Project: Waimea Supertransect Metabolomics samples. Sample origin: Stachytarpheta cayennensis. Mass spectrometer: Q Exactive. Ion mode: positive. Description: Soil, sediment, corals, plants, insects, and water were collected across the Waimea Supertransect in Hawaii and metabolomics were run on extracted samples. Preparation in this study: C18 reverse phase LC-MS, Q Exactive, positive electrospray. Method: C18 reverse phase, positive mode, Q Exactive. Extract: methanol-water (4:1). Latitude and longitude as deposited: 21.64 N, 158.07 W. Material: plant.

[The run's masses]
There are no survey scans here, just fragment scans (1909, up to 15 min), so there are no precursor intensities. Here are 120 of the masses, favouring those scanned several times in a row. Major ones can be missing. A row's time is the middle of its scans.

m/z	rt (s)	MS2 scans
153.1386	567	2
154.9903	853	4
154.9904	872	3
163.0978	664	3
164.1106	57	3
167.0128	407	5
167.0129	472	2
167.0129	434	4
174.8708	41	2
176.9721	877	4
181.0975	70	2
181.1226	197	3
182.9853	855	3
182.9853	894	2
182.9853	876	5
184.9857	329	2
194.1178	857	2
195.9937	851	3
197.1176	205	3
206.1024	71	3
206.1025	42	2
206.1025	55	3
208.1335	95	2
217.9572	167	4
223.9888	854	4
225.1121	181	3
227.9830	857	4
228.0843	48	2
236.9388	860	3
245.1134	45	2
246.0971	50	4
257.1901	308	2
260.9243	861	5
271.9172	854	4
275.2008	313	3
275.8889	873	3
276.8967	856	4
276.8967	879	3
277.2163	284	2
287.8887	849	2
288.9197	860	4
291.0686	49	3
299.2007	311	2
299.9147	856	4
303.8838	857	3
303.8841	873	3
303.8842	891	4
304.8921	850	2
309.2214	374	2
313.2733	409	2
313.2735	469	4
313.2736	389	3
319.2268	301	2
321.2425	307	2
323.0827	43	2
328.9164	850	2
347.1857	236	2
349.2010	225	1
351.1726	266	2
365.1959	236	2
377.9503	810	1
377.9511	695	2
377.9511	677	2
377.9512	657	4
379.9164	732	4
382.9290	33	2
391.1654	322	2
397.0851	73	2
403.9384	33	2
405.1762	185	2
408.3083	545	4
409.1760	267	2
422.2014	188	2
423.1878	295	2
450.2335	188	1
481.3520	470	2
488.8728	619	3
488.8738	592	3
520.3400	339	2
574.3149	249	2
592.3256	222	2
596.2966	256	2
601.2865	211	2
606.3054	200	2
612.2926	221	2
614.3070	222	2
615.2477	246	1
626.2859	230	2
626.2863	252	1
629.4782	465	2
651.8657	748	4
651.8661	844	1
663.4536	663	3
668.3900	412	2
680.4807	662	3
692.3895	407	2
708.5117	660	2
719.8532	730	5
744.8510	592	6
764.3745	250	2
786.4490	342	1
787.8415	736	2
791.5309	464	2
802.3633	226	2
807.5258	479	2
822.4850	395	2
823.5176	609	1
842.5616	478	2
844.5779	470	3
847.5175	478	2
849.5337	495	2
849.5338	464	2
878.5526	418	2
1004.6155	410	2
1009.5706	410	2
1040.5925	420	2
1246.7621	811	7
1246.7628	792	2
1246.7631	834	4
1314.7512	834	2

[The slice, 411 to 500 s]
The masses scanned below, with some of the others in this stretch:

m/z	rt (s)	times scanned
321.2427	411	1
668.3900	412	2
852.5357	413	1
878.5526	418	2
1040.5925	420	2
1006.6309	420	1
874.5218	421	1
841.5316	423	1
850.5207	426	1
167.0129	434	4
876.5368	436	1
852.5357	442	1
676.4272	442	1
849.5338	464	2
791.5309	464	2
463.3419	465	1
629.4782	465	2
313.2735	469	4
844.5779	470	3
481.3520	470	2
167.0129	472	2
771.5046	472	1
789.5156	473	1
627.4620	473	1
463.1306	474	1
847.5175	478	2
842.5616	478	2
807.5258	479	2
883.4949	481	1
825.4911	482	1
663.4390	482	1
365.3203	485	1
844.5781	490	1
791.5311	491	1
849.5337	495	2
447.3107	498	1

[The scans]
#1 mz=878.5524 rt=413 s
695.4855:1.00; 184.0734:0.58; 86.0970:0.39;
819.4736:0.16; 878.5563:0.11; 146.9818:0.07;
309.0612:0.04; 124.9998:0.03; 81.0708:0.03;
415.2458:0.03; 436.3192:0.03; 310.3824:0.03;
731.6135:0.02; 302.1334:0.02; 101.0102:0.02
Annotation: C46H82NNaO11P+; most likely C46H82NO11P as [M+Na]+. No structure assigned.
Peak formulas, by exact mass: 878.5563 = precursor | 695.4855 = C34H73NaO10P+ | 146.9818 = C2H5NaO4P+ | 86.0970 = C5H12N+

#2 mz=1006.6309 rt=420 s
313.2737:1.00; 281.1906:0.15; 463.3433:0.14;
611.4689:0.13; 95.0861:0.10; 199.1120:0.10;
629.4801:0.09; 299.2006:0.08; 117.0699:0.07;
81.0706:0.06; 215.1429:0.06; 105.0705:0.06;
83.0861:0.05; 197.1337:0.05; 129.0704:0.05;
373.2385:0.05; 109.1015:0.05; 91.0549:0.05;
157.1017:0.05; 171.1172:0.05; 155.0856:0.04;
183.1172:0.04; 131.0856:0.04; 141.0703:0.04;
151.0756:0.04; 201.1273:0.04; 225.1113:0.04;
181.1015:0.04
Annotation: By mass alone: 129.0704 C10H9+, 117.0699 C9H9+, 105.0705 C8H9+, 95.0861 C7H11+, 83.0861 C6H11+, 81.0706 C6H9+. No formula scored well. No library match.

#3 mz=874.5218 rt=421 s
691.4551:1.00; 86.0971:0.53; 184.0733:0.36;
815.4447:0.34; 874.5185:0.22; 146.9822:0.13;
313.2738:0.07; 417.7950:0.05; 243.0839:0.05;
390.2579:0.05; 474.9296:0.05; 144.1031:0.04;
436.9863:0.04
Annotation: Ion formula probably C46H78NNaO11P+. Likely class: Glycerophospholipids. A better scan would help confirm this.
Peak formulas, by exact mass: 874.5185 = precursor | 243.0839 = C9H16NaO6+ | 146.9822 = C2H5NaO4P+ | 144.1031 = C7H14NO2+ | 86.0971 = C5H12N+

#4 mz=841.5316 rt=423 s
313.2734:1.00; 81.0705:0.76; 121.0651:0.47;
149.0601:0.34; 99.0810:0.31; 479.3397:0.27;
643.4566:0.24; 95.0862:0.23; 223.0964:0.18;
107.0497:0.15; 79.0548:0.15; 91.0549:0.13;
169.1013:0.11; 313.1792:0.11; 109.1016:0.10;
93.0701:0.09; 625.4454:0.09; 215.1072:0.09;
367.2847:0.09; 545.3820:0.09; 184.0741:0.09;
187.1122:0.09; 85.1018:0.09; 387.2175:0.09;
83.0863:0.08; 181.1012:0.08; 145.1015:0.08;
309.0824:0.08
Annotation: By mass alone: 169.1013 C13H13+, 145.1015 C11H13+, 121.0651 C8H9O+, 109.1016 C8H13+, 107.0497 C7H7O+, 99.0810 C6H11O+, 95.0862 C7H11+, 93.0701 C7H9+, 91.0549 C7H7+, 85.1018 C6H13+, 83.0863 C6H11+, 81.0705 C6H9+, 79.0548 C6H7+. No formula scored well. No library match.

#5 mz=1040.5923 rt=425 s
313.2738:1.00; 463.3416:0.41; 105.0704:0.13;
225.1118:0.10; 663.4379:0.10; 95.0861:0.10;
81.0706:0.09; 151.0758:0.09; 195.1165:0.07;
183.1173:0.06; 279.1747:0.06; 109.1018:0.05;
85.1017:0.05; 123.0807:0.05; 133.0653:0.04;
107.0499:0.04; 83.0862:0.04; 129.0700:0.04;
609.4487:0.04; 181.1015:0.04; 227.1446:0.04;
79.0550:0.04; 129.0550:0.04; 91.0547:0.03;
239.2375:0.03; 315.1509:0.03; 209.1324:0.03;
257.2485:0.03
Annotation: By mass alone: 109.1018 C8H13+, 105.0704 C8H9+, 95.0861 C7H11+, 81.0706 C6H9+. No formula scored well. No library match.

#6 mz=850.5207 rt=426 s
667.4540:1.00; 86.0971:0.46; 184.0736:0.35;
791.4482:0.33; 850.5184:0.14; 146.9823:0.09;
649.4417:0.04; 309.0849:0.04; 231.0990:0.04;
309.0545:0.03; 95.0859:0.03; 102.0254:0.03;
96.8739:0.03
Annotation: C44H78NNaO11P+; most likely C44H78NO11P as [M+Na]+. No structure assigned.
Peak formulas, by exact mass: 850.5184 = precursor | 791.4482 = C41H69NaO11P+ loss of C3H9N | 667.4540 = C32H69NaO10P+ | 649.4417 = C41H62O4P+ | 146.9823 = C2H5NaO4P+ | 86.0971 = C5H12N+
Chance of each structure for C44H78NO11P [M+Na]+: CCCCCC=CCC1C(=CC2OC2CCCC(=O)OC(COC(=O)CCCCCCCCCCCCCCC)COP(=O)([O-])OCC[N+](C)(C)C)C(=O)CC1O: 25% | CCCCCC=CCC=CCCCCCCCC(=O)OCC(COP(=O)([O-])OCC[N+](C)(C)C)OC(=O)CC=CCC1C(O)CC(O)C1C=CC(O)CCCCC: 7% | CCCCCC=CCC=CCCCCCCCC(=O)OC(COC(=O)CC=CCC1C(O)CC(O)C1C=CC(O)CCCCC)COP(=O)([O-])OCC[N+](C)(C)C: 6% | other: 62%

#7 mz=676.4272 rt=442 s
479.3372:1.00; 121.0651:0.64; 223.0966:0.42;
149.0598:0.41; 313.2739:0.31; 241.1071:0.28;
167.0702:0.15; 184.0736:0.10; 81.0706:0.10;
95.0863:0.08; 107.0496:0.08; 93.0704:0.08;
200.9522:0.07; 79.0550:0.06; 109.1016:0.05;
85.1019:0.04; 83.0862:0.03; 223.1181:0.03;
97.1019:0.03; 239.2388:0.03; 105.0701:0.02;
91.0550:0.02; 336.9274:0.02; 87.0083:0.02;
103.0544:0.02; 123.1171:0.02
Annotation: Candidate ion formulas, none certain: C34H62NO12+, score 0.69. If right, neutral C34H58O12, [M+NH4]+. If C34H62NO12+: assigned product ions: 479.3372 C28H47O6+, 313.2739 C19H37O3+, 241.1071 C12H17O5+, 223.0966 C12H15O4+, 167.0702 C9H11O3+, 149.0598 C9H9O2+, 121.0651 C8H9O+, 109.1016 C8H13+, 107.0496 C7H7O+, 95.0863 C7H11+, 93.0704 C7H9+, 85.1019 C6H13+, 81.0706 C6H9+, 79.0550 C6H7+. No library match.

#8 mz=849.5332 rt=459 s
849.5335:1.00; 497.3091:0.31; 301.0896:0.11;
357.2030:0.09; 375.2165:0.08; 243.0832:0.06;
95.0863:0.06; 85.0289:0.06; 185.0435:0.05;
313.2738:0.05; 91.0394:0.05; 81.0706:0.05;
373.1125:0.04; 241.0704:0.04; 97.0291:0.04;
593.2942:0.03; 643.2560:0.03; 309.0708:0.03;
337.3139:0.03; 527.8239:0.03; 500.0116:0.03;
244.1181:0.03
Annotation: By mass alone: 97.0291 C5H5O2+, 95.0863 C7H11+, 91.0394 C3H7O3+, 85.0289 C4H5O2+, 81.0706 C6H9+. No formula scored well. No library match.

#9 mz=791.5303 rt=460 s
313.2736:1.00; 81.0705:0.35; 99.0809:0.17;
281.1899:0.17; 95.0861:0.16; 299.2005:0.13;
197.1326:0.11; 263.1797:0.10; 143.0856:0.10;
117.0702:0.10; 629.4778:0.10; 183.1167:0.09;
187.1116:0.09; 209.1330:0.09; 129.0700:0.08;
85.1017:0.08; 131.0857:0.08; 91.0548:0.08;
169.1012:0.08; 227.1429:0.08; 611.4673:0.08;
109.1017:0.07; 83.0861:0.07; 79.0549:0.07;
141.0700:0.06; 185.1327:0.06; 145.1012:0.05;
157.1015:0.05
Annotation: By mass alone: 157.1015 C12H13+, 143.0856 C11H11+, 141.0700 C11H9+, 131.0857 C10H11+, 129.0700 C10H9+, 117.0702 C9H9+, 109.1017 C8H13+, 99.0809 C6H11O+, 95.0861 C7H11+, 91.0548 C7H7+, 85.1017 C6H13+, 83.0861 C6H11+, 81.0705 C6H9+, 79.0549 C6H7+. No formula scored well. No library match.

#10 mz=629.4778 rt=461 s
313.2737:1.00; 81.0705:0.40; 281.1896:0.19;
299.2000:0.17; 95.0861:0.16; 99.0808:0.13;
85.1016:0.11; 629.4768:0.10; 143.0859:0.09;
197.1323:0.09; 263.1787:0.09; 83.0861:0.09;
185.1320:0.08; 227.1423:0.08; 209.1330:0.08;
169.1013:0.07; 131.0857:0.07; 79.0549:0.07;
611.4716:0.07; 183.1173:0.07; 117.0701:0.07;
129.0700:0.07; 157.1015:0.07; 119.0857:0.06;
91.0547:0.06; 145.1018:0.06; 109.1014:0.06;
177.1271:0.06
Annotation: Ion formula C39H65O6+; adduct and structure open.

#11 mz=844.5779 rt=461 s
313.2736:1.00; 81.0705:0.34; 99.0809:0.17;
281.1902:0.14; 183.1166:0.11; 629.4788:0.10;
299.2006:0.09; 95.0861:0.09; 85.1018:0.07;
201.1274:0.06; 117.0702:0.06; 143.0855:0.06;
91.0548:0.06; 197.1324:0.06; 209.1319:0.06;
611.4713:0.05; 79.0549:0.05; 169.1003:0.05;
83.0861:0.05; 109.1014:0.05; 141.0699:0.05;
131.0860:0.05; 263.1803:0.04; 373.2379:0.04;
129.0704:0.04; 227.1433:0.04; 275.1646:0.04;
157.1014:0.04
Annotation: By mass alone: 117.0702 C9H9+, 99.0809 C6H11O+, 95.0861 C7H11+, 91.0548 C7H7+, 85.1018 C6H13+, 81.0705 C6H9+, 79.0549 C6H7+. No formula scored well. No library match.

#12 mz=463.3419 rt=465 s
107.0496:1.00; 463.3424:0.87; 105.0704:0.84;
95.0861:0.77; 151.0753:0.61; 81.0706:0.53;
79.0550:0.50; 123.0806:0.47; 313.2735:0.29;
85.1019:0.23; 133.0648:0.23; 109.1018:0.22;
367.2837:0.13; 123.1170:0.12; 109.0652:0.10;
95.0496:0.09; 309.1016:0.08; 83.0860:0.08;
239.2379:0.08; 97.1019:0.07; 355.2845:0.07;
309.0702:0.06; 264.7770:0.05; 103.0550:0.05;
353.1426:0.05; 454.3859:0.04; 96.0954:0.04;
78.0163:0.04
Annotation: Ion formula C28H47O5+; adduct and structure open.
Peak formulas, by exact mass: 463.3424 = precursor | 355.2845 = C21H39O4+ | 239.2379 = C16H31O+ | 151.0753 = C9H11O2+ | 133.0648 = C9H9O+ | 123.1170 = C9H15+ | 123.0806 = C8H11O+ | 109.1018 = C8H13+ | 109.0652 = C7H9O+ | 107.0496 = C7H7O+ | 105.0704 = C8H9+ | 103.0550 = C8H7+ | 97.1019 = C7H13+ | 95.0861 = C7H11+ | 95.0496 = C6H7O+ | 85.1019 = C6H13+ | 83.0860 = C6H11+ | 81.0706 = C6H9+ | 79.0550 = C6H7+

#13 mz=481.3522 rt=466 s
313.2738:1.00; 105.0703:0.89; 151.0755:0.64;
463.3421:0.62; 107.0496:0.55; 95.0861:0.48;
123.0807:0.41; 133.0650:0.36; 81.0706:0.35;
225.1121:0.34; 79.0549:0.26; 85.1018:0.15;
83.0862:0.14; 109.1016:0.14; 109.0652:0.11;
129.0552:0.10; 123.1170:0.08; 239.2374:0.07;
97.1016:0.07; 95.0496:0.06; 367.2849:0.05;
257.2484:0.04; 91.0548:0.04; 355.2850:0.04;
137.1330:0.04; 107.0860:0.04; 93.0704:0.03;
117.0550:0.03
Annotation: Ion formula probably C28H49O6+.
Peak formulas, by exact mass: 463.3421 = C28H47O5+ loss of H2O | 367.2849 = C22H39O4+ | 257.2484 = C16H33O2+ | 239.2374 = C16H31O+ | 225.1121 = C12H17O4+ | 151.0755 = C9H11O2+ | 133.0650 = C9H9O+ | 129.0552 = C6H9O3+ | 123.1170 = C9H15+ | 123.0807 = C8H11O+ | 109.1016 = C8H13+ | 109.0652 = C7H9O+ | 107.0496 = C7H7O+ | 105.0703 = C8H9+ | 97.1016 = C7H13+ | 95.0861 = C7H11+ | 95.0496 = C6H7O+ | 85.1018 = C6H13+ | 83.0862 = C6H11+ | 81.0706 = C6H9+ | 79.0549 = C6H7+

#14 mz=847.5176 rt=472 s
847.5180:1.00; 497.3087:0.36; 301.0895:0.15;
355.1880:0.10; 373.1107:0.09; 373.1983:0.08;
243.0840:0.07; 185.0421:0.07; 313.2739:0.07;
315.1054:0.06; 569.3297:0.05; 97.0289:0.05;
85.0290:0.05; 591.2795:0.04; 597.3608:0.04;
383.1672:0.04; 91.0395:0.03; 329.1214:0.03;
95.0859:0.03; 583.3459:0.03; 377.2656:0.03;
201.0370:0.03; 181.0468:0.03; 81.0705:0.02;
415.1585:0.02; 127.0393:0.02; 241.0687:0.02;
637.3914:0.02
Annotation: By mass alone: 127.0393 C6H7O3+, 97.0289 C5H5O2+, 95.0859 C7H11+, 91.0395 C3H7O3+, 85.0290 C4H5O2+, 81.0705 C6H9+. No formula scored well. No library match.

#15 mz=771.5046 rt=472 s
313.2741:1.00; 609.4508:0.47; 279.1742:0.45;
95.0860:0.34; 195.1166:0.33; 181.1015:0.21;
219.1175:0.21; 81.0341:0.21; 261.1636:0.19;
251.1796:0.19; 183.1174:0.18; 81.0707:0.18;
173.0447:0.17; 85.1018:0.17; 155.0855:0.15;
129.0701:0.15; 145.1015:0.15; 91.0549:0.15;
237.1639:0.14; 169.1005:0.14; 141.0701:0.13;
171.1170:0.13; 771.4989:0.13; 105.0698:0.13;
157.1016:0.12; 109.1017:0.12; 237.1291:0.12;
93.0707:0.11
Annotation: By mass alone: 171.1170 C13H15+, 157.1016 C12H13+, 145.1015 C11H13+, 141.0701 C11H9+, 129.0701 C10H9+, 109.1017 C8H13+, 105.0698 C8H9+, 95.0860 C7H11+, 93.0707 C7H9+, 91.0549 C7H7+, 85.1018 C6H13+, 81.0707 C6H9+, 81.0341 C5H5O+. No formula scored well. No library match.

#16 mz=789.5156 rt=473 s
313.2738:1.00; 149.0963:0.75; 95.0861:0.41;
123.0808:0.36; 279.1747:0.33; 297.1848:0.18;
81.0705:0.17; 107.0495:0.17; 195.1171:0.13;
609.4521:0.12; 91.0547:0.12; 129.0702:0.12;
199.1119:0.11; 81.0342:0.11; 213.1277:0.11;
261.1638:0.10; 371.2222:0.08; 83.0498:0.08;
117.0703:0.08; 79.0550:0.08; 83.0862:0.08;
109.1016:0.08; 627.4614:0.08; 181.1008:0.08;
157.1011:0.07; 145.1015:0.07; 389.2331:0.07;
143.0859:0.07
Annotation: By mass alone: 149.0963 C10H13O+, 145.1015 C11H13+, 143.0859 C11H11+, 129.0702 C10H9+, 123.0808 C8H11O+, 117.0703 C9H9+, 109.1016 C8H13+, 107.0495 C7H7O+, 95.0861 C7H11+, 91.0547 C7H7+, 83.0862 C6H11+, 83.0498 C5H7O+, 81.0705 C6H9+, 81.0342 C5H5O+, 79.0550 C6H7+. No formula scored well. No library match.

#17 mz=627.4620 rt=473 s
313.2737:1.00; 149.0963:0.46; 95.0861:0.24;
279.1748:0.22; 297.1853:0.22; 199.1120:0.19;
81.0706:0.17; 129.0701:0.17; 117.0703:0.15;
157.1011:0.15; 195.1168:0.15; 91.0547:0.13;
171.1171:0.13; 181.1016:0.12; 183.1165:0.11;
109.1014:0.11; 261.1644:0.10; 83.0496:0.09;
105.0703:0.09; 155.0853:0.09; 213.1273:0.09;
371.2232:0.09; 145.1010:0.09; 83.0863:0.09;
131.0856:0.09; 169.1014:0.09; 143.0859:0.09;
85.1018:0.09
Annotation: Ion formula probably C39H63O6+.
Peak formulas, by exact mass: 371.2232 = C23H31O4+ | 297.1853 = C20H25O2+ | 279.1748 = C20H23O+ | 261.1644 = C20H21+ | 213.1273 = C15H17O+ | 199.1120 = C14H15O+ | 195.1168 = C15H15+ | 181.1016 = C14H13+ | 171.1171 = C13H15+ | 169.1014 = C13H13+ | 157.1011 = C12H13+ | 155.0853 = C12H11+ | 149.0963 = C10H13O+ | 145.1010 = C11H13+ | 143.0859 = C11H11+ | 131.0856 = C10H11+ | 129.0701 = C10H9+ | 117.0703 = C9H9+ | 109.1014 = C8H13+ | 105.0703 = C8H9+ | 95.0861 = C7H11+ | 91.0547 = C7H7+ | 85.1018 = C6H13+ | 83.0863 = C6H11+ | 83.0496 = C5H7O+ | 81.0706 = C6H9+

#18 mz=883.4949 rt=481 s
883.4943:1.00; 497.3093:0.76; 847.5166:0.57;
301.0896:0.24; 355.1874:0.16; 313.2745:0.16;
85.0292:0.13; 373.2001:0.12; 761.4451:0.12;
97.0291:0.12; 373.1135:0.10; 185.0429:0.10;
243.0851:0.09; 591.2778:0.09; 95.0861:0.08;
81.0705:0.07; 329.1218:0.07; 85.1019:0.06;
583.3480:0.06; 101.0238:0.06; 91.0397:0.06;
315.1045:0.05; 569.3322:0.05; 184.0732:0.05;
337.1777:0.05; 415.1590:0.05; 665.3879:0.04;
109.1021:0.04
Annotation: By mass alone: 109.1021 C8H13+, 101.0238 C4H5O3+, 97.0291 C5H5O2+, 95.0861 C7H11+, 91.0397 C3H7O3+, 85.1019 C6H13+, 85.0292 C4H5O2+, 81.0705 C6H9+. No formula scored well. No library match.

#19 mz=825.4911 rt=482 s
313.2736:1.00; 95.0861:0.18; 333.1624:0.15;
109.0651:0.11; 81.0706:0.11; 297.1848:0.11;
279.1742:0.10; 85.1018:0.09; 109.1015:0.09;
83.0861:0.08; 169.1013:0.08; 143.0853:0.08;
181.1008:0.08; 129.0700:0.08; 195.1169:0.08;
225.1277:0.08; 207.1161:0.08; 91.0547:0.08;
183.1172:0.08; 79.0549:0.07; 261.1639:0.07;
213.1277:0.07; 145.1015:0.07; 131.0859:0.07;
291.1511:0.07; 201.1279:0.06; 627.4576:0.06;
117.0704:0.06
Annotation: By mass alone: 169.1013 C13H13+, 145.1015 C11H13+, 131.0859 C10H11+, 129.0700 C10H9+, 117.0704 C9H9+, 109.1015 C8H13+, 109.0651 C7H9O+, 95.0861 C7H11+, 91.0547 C7H7+, 85.1018 C6H13+, 83.0861 C6H11+, 81.0706 C6H9+, 79.0549 C6H7+. No formula scored well. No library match.

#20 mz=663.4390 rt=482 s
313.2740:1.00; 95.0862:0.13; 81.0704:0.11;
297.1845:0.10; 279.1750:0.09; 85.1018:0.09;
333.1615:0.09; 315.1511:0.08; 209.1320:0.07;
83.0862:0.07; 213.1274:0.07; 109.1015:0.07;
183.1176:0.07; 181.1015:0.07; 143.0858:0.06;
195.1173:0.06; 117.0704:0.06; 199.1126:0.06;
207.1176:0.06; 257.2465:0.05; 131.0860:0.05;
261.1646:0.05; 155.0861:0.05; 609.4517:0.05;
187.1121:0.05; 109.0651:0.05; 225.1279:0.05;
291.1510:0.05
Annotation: By mass alone: 155.0861 C12H11+, 143.0858 C11H11+, 131.0860 C10H11+, 117.0704 C9H9+, 109.1015 C8H13+, 95.0862 C7H11+, 85.1018 C6H13+, 83.0862 C6H11+, 81.0704 C6H9+. No formula scored well. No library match.

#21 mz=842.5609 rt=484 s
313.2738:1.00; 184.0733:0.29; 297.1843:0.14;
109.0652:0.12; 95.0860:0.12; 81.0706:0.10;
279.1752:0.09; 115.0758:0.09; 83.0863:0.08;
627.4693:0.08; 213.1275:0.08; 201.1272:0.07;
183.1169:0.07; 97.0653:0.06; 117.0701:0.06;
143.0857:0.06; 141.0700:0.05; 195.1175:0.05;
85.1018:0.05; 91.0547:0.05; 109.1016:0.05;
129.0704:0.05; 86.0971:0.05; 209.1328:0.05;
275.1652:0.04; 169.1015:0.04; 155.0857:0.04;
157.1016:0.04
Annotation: By mass alone: 143.0857 C11H11+, 141.0700 C11H9+, 117.0701 C9H9+, 115.0758 C6H11O2+, 109.0652 C7H9O+, 97.0653 C6H9O+, 95.0860 C7H11+, 85.1018 C6H13+, 83.0863 C6H11+, 81.0706 C6H9+. No formula scored well. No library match.

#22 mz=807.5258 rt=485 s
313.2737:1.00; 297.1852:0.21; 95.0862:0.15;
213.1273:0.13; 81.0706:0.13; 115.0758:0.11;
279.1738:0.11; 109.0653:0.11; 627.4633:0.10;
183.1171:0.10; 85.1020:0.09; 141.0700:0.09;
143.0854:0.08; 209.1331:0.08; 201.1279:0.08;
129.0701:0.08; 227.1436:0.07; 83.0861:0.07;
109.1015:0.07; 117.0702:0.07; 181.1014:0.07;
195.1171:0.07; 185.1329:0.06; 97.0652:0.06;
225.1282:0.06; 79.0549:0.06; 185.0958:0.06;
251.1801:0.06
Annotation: Precursor loses C6H12O6 to 627.4633. By mass alone: 141.0700 C11H9+, 129.0701 C10H9+, 117.0702 C9H9+, 115.0758 C6H11O2+, 109.1015 C8H13+, 109.0653 C7H9O+, 97.0652 C6H9O+, 95.0862 C7H11+, 85.1020 C6H13+, 83.0861 C6H11+, 81.0706 C6H9+, 79.0549 C6H7+. No formula scored well. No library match.

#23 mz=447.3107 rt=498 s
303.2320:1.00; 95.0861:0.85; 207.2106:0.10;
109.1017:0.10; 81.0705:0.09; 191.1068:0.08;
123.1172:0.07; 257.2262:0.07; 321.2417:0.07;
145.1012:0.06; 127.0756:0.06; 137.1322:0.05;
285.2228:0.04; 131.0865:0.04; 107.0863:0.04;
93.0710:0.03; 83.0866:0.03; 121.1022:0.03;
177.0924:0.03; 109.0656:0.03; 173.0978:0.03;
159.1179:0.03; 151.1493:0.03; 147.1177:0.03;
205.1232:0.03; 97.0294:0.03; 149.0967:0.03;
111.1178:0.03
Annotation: Ion formula C27H43O5+; adduct and structure open.

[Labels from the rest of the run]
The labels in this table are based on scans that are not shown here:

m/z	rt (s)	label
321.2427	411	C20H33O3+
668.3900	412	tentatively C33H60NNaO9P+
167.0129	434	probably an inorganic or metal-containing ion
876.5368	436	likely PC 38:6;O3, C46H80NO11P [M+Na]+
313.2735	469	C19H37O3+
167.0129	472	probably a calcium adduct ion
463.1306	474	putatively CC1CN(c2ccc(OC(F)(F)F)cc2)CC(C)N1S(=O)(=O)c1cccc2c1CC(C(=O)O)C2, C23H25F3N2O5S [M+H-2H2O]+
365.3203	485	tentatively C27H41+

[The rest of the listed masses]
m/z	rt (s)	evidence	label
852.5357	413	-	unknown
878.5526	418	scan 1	probably C46H82NO11P [M+Na]+
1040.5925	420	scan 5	unknown
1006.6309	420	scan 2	unknown
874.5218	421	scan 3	tentatively C46H78NNaO11P+
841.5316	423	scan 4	unknown
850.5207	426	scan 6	probably C44H78NO11P [M+Na]+
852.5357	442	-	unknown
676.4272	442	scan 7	unknown
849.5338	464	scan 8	unknown
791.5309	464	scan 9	unknown
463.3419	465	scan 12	C28H47O5+
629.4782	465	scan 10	probably C39H65O6+
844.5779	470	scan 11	unknown
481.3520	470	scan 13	tentatively C28H49O6+
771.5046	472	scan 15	unknown
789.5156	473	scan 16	unknown
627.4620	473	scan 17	tentatively C39H63O6+
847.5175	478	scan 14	unknown
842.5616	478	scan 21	unknown
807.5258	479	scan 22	unknown
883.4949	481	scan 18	unknown
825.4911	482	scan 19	unknown
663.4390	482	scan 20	unknown
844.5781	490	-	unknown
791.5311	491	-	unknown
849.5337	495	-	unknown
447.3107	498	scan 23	probably C27H43O5+